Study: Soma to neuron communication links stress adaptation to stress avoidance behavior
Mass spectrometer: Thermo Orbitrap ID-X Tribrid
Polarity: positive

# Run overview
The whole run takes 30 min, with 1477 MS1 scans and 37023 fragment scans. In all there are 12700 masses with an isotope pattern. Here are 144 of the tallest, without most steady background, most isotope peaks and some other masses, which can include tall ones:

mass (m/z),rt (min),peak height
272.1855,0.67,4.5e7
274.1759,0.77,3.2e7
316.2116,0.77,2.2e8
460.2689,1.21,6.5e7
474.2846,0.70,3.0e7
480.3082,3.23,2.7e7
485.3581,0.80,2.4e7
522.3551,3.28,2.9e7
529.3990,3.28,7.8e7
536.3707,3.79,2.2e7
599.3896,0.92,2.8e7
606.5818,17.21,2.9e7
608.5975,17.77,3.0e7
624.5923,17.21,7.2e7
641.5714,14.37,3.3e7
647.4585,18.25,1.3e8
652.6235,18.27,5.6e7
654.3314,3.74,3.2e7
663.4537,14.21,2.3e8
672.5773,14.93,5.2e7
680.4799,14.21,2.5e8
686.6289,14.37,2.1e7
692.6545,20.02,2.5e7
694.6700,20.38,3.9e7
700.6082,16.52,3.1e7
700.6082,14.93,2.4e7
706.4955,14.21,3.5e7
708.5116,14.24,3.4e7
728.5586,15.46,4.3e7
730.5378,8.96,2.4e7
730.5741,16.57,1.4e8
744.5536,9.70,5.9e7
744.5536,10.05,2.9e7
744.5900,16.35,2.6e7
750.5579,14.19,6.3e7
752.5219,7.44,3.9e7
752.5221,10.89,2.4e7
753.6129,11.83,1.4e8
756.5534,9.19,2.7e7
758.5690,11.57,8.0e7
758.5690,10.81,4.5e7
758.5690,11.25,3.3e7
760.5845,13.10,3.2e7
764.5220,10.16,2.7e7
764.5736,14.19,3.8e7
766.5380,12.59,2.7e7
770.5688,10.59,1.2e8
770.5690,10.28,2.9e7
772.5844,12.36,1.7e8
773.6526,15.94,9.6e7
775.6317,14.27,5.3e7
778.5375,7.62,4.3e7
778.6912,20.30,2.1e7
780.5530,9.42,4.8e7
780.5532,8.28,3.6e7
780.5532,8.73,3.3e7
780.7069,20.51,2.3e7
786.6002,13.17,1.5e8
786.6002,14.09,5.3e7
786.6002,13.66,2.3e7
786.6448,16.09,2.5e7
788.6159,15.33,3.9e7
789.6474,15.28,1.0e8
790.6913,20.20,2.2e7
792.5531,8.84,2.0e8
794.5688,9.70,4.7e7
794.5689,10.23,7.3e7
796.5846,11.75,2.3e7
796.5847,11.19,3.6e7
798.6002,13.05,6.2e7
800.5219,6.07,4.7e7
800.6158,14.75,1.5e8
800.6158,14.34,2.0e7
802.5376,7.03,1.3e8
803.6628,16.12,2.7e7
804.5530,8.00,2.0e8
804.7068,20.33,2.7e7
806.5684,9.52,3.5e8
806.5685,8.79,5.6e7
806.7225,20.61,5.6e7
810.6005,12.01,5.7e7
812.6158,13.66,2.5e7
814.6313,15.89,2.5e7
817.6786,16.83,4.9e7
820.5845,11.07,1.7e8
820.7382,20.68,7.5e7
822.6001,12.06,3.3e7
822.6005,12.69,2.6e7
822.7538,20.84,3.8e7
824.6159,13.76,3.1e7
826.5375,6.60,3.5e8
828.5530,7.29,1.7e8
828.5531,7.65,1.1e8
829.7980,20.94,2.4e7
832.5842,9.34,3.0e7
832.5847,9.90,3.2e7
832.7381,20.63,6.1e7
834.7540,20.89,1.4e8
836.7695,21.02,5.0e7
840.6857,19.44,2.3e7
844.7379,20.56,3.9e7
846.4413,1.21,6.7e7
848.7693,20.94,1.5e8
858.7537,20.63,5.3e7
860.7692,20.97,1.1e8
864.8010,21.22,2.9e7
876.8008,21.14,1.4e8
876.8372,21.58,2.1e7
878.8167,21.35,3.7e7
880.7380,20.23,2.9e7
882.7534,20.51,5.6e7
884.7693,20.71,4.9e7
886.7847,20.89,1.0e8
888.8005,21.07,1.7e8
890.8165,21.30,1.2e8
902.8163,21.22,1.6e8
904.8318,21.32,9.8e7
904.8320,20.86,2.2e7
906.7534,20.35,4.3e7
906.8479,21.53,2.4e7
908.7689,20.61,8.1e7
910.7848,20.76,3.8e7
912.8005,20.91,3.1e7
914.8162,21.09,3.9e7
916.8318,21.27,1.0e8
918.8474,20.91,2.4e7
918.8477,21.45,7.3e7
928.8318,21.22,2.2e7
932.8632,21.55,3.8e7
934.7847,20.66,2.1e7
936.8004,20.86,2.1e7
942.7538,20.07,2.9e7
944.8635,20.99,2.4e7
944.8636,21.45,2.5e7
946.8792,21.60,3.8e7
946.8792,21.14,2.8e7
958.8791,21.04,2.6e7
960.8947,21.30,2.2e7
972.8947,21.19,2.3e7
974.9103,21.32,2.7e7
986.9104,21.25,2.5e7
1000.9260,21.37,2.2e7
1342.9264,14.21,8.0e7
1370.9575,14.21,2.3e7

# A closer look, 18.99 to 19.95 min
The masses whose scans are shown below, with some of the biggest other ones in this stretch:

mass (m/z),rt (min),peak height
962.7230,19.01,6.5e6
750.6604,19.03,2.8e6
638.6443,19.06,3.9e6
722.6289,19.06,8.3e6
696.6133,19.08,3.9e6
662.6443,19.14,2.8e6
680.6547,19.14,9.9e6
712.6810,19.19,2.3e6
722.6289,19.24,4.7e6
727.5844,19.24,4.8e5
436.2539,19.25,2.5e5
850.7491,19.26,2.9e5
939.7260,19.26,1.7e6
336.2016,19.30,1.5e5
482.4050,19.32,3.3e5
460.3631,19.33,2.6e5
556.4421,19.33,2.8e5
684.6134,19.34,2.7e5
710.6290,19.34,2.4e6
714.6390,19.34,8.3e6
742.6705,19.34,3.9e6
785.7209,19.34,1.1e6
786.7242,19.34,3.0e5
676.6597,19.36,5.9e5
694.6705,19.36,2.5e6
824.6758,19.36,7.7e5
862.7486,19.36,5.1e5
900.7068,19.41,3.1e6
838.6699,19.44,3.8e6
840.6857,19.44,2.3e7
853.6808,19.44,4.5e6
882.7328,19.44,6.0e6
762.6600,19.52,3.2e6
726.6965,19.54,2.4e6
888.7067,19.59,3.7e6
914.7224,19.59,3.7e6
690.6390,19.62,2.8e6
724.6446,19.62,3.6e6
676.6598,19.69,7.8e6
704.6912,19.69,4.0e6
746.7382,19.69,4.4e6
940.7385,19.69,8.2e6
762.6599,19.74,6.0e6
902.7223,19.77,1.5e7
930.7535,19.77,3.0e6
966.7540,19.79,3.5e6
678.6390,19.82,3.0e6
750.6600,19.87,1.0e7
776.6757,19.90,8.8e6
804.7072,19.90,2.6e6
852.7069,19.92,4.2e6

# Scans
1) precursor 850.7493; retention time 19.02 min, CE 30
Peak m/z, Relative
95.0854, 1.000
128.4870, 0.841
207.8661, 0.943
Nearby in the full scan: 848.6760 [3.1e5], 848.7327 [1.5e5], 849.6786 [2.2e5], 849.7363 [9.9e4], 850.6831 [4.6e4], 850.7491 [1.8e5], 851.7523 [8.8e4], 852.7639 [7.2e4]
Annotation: Ion formula probably C52H100NO7+. A better scan would help confirm this. Some main peaks are unassigned, so the spectrum may be mixed.

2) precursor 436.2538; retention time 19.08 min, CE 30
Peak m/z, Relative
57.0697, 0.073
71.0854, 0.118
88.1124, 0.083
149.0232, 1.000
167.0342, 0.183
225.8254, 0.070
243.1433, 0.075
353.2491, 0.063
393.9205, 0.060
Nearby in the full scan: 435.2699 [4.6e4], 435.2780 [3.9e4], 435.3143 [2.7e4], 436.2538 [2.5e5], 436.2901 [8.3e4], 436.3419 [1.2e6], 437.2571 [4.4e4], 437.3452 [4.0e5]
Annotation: Low-mass fragments fit 71.0854 C5H11+, 57.0697 C4H9+. The spectrum may be mixed.

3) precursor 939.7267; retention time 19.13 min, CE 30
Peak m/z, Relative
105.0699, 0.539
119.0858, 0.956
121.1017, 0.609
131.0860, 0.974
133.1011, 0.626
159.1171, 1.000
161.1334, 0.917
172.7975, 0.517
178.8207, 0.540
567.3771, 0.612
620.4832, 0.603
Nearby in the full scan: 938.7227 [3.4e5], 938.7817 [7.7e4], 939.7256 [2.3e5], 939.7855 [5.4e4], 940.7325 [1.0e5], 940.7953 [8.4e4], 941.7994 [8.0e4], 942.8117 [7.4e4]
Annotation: Ion formula probably C61H96NO6+. What was isolated is the M+1 isotope of that ion.

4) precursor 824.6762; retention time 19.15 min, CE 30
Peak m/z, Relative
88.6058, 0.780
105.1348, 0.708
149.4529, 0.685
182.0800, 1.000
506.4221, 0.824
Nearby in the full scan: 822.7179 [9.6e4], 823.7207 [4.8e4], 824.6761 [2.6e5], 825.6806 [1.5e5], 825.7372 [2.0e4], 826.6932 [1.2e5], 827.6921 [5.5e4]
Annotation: Ion formula probably C52H90NO6+. A better scan would help confirm this. Some main peaks are unassigned, so the spectrum may be mixed.

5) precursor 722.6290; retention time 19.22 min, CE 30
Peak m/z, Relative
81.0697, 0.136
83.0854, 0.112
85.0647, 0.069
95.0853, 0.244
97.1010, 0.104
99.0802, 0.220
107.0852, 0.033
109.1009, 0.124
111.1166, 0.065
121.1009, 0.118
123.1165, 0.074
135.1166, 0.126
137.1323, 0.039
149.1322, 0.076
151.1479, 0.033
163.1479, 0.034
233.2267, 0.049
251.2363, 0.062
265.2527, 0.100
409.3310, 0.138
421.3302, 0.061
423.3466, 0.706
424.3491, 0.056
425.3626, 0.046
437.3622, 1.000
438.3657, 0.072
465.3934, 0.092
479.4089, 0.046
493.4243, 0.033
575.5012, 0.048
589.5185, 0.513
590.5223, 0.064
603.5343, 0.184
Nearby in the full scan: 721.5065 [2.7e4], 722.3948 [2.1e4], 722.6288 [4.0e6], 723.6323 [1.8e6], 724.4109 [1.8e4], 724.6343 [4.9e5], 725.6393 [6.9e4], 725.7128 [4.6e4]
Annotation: triacylglycerol; TG 41:2; C44H80O6; [M+NH4]+.
Peaks:
- 603.5343: C39H71O4+ (loss of C5H13NO2)
- 589.5185: C38H69O4+ (loss of C6H15NO2)
- 575.5012: C37H67O4+ (loss of C7H17NO2)
- 479.4089: C30H55O4+
- 465.3934: C29H53O4+
- 437.3622: C27H49O4+
- 425.3626: C26H49O4+
- 423.3466: C26H47O4+
- 421.3302: C26H45O4+
- 409.3310: C25H45O4+
- 265.2527: C18H33O+
- 251.2363: C17H31O+
- 233.2267: C17H29+
- 149.1322: C11H17+
- 135.1166: C10H15+
- 123.1165: C9H15+
- 121.1009: C9H13+
- 111.1166: C8H15+
- 109.1009: C8H13+
- 99.0802: C6H11O+
- 97.1010: C7H13+
- 95.0853: C7H11+
- 85.0647: C5H9O+
- 83.0854: C6H11+
- 81.0697: C6H9+

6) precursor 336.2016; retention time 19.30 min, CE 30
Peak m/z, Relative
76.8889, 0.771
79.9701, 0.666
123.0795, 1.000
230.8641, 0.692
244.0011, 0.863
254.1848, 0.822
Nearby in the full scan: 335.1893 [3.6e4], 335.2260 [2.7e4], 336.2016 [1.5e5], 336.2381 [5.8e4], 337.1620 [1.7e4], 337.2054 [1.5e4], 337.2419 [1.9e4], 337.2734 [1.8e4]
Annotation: Ion formula probably C15H30NO7+. Another ion of the same compound would help confirm this. Some main peaks are unassigned, so the spectrum may be mixed.

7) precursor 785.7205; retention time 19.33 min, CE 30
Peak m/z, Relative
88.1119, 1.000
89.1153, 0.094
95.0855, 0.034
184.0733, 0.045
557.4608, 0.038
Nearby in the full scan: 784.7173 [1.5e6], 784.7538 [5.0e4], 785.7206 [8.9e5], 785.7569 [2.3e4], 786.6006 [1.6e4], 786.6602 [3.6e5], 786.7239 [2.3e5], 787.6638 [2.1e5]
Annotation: Ion formula probably C51H94NO4+. What was isolated is the M+1 isotope of that ion.

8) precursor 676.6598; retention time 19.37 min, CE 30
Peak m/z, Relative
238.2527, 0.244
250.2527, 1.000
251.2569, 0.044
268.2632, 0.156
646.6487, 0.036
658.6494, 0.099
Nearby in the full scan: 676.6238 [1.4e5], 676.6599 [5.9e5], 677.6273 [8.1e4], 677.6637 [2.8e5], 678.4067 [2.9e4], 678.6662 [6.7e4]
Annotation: Ion formula C44H86NO3+; adduct and structure open.
Peaks:
- 658.6494: C44H84NO2+ (loss of H2O)
- 268.2632: C17H34NO+
- 250.2527: C17H32N+
- 238.2527: C16H32N+

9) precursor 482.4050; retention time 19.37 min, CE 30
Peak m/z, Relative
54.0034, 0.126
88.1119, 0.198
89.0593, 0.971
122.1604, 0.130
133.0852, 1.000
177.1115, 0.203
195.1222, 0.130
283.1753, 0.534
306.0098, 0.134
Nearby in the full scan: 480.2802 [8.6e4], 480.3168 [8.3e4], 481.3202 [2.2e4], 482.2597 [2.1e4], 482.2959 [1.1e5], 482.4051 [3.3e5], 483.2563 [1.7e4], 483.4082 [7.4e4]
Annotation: Ion C25H56NO7+, likely [M+NH4]+ of C25H52O7; structure open. Likely class: Organooxygen compounds.
Peaks:
- 283.1753: C12H27O7+ (loss of C13H29N)
- 195.1222: C8H19O5+
Possible structures for C25H52O7 [M+NH4]+ (probability):
- CCCCCCCCCCCCCOCCOCCOCCOCCOCCOCCO 28%
- CCCCCCCCCCCC(C)OCCOCCOCCOCCOCCOCCO (in silico) 6%
- other 66%

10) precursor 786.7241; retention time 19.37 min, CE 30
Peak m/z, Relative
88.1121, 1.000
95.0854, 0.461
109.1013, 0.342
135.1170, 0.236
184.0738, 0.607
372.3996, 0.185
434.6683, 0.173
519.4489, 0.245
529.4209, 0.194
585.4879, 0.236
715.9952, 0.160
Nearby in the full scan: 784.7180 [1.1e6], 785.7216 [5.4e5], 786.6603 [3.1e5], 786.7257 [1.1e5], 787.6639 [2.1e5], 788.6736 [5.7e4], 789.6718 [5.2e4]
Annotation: Low-mass fragments fit 135.1170 C10H15+, 109.1013 C8H13+, 95.0854 C7H11+, 88.1121 C5H14N+. The spectrum may be mixed.

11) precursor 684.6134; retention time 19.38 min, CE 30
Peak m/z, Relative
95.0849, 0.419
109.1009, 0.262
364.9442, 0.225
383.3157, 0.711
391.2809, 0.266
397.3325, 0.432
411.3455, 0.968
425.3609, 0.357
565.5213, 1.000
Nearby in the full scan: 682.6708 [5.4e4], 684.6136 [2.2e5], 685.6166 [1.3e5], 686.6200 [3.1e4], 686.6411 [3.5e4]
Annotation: Ion formula C41H82NO6+; adduct and structure open.
Peaks:
- 565.5213: C39H67NO+•
- 425.3609: C26H49O4+
- 411.3455: C25H47O4+
- 383.3157: C23H43O4+
- 109.1009: C8H13+
- 95.0849: C7H11+

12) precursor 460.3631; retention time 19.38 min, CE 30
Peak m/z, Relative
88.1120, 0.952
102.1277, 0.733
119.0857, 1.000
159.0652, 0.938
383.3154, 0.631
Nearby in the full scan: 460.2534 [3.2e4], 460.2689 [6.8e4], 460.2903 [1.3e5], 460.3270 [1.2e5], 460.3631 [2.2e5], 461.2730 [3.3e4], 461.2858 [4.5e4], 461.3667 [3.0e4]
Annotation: Ion formula C25H50NO6+; adduct and structure open.
Peaks:
- 383.3154: C23H43O4+ (loss of C2H7NO2)
- 159.0652: C7H11O4+
- 119.0857: C9H11+

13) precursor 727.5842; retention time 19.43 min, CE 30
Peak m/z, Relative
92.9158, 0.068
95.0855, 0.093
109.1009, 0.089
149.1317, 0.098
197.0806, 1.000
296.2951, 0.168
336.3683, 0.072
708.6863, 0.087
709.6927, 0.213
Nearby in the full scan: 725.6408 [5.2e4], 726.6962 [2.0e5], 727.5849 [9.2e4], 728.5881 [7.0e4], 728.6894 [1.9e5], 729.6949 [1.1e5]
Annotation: This mass peaks at the same time as that of scan 5, and together they fit one molecule, C44H80O6, as [M+NH4]+ there and [M+Na]+ here. The ion is then C44H80NaO6+.
Peaks:
- 197.0806: C10H13O4+
- 149.1317: C11H17+
- 109.1009: C8H13+
- 95.0855: C7H11+

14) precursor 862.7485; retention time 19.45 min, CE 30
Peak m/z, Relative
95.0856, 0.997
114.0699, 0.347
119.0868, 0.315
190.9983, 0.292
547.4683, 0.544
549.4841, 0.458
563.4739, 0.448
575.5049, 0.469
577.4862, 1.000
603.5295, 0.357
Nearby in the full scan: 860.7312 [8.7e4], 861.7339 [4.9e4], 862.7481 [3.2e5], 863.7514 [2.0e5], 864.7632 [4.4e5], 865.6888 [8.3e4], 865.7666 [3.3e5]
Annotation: Ion formula probably C53H100NO7+. A better scan would help confirm this.

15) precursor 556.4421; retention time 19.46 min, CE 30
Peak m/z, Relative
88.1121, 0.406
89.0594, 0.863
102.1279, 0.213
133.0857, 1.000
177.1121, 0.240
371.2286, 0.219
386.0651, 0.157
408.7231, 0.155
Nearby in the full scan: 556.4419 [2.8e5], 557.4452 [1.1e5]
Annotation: Ion formula C28H62NO9+; adduct and structure open. Likely class: Organooxygen compounds.
Peaks:
- 177.1121: C8H17O4+
- 133.0857: C6H13O3+
- 89.0594: C4H9O2+

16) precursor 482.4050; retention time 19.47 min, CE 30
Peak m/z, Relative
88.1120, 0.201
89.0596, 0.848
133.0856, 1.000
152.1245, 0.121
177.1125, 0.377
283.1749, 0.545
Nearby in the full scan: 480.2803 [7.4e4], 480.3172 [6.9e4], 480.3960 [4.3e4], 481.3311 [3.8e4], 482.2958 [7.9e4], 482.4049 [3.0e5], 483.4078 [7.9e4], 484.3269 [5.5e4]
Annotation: Ion formula C25H56NO7+; adduct and structure open. Likely class: Organooxygen compounds.
Peaks:
- 283.1749: C12H27O7+ (loss of C13H29N)

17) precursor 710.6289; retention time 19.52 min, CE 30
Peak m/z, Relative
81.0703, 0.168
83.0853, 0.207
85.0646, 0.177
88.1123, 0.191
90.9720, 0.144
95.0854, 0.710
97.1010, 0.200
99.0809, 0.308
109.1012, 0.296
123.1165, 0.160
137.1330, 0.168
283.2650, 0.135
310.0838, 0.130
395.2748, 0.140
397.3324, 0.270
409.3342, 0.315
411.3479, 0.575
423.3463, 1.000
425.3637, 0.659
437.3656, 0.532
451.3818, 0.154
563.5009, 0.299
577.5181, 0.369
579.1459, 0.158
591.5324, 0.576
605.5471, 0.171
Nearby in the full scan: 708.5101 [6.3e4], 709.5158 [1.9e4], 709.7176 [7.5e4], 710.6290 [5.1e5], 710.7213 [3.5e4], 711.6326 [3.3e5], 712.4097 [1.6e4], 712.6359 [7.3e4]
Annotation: Ion formula C43H84NO6+; adduct and structure open. Likely class: Glycerolipids.
Peaks:
- 591.5324: C38H71O4+ (loss of C5H13NO2)
- 577.5181: C37H69O4+ (loss of C6H15NO2)
- 563.5009: C36H67O4+ (loss of C7H17NO2)
- 423.3463: C26H47O4+
- 137.1330: C10H17+
- 123.1165: C9H15+
- 109.1012: C8H13+
- 99.0809: C6H11O+
- 97.1010: C7H13+
- 95.0854: C7H11+
- 85.0646: C5H9O+
- 83.0853: C6H11+
- 81.0703: C6H9+

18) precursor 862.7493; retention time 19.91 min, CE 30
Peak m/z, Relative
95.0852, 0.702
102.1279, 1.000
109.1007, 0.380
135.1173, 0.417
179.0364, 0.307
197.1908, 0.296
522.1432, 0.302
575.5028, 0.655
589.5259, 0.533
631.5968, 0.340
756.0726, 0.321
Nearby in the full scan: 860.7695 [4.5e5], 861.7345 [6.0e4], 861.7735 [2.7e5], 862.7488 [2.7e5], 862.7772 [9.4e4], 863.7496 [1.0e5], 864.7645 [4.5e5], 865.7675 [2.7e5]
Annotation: Ion formula probably C53H100NO7+. A better scan would help confirm this.
Peaks:
- 575.5028: C37H67O4+
- 135.1173: C10H15+
- 109.1007: C8H13+
- 95.0852: C7H11+

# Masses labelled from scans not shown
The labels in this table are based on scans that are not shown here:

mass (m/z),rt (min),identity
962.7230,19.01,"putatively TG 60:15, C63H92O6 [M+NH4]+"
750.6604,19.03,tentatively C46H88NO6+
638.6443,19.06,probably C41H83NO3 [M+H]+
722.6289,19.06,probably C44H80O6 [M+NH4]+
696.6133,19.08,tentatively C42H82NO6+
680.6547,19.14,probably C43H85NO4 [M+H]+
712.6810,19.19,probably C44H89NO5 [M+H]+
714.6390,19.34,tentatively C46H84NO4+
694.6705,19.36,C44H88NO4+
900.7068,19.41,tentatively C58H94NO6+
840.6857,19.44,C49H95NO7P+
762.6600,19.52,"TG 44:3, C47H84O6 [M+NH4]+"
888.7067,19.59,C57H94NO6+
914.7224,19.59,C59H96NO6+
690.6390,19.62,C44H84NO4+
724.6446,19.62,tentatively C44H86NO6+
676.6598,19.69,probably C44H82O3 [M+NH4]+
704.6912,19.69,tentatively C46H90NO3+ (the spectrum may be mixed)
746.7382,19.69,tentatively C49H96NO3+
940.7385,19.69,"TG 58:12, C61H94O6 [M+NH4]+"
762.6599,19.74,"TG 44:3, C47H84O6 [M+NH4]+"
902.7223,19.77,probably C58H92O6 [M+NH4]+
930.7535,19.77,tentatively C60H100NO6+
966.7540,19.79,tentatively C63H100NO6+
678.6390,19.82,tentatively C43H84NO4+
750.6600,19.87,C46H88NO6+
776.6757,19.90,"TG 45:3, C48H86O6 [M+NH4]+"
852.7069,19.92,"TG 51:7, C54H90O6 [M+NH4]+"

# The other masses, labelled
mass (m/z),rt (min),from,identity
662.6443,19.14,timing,probably [M+H-H2O]+ of the molecule that gives 680.6547 (C43H85NO4)
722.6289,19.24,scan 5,"TG 41:2, C44H80O6 [M+NH4]+"
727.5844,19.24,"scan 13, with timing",probably [M+Na]+ of the molecule that gives 722.6289 (TG 41:2)
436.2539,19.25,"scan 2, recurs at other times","unknown (perhaps background, or a peak's tail)"
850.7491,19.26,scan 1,tentatively C52H100NO7+ (the spectrum may be mixed)
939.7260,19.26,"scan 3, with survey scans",probably an isotope peak of 938.7225
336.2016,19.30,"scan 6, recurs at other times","tentatively C15H30NO7+ (the spectrum may be mixed) (perhaps background, or a peak's tail)"
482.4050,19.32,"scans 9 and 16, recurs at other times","probably C25H52O7 [M+NH4]+ (perhaps background, or a peak's tail)"
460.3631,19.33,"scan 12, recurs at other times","C25H50NO6+ (perhaps background, or a peak's tail)"
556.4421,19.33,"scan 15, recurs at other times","C28H62NO9+ (perhaps background, or a peak's tail)"
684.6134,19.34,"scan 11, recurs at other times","C41H82NO6+ (perhaps background, or a peak's tail)"
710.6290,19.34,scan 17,C43H84NO6+
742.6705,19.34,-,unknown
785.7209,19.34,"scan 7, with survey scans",probably an isotope peak of 784.7177
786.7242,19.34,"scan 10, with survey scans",probably an isotope peak of 784.7177
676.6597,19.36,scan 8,C44H86NO3+
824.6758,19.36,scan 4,tentatively C52H90NO6+ (the spectrum may be mixed)
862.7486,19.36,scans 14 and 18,tentatively C53H100NO7+
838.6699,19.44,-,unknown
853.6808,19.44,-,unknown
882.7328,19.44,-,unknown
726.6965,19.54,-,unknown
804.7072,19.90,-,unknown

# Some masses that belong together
- At 19.14 min, 2 masses probably come from one molecule, C43H85NO4: 680.6547 [M+H]+ and 662.6443 [M+H-H2O]+.
- At 19.24 min, 2 masses probably come from one molecule, TG 41:2 (C44H80O6): 722.6289 [M+NH4]+ and 727.5844 [M+Na]+.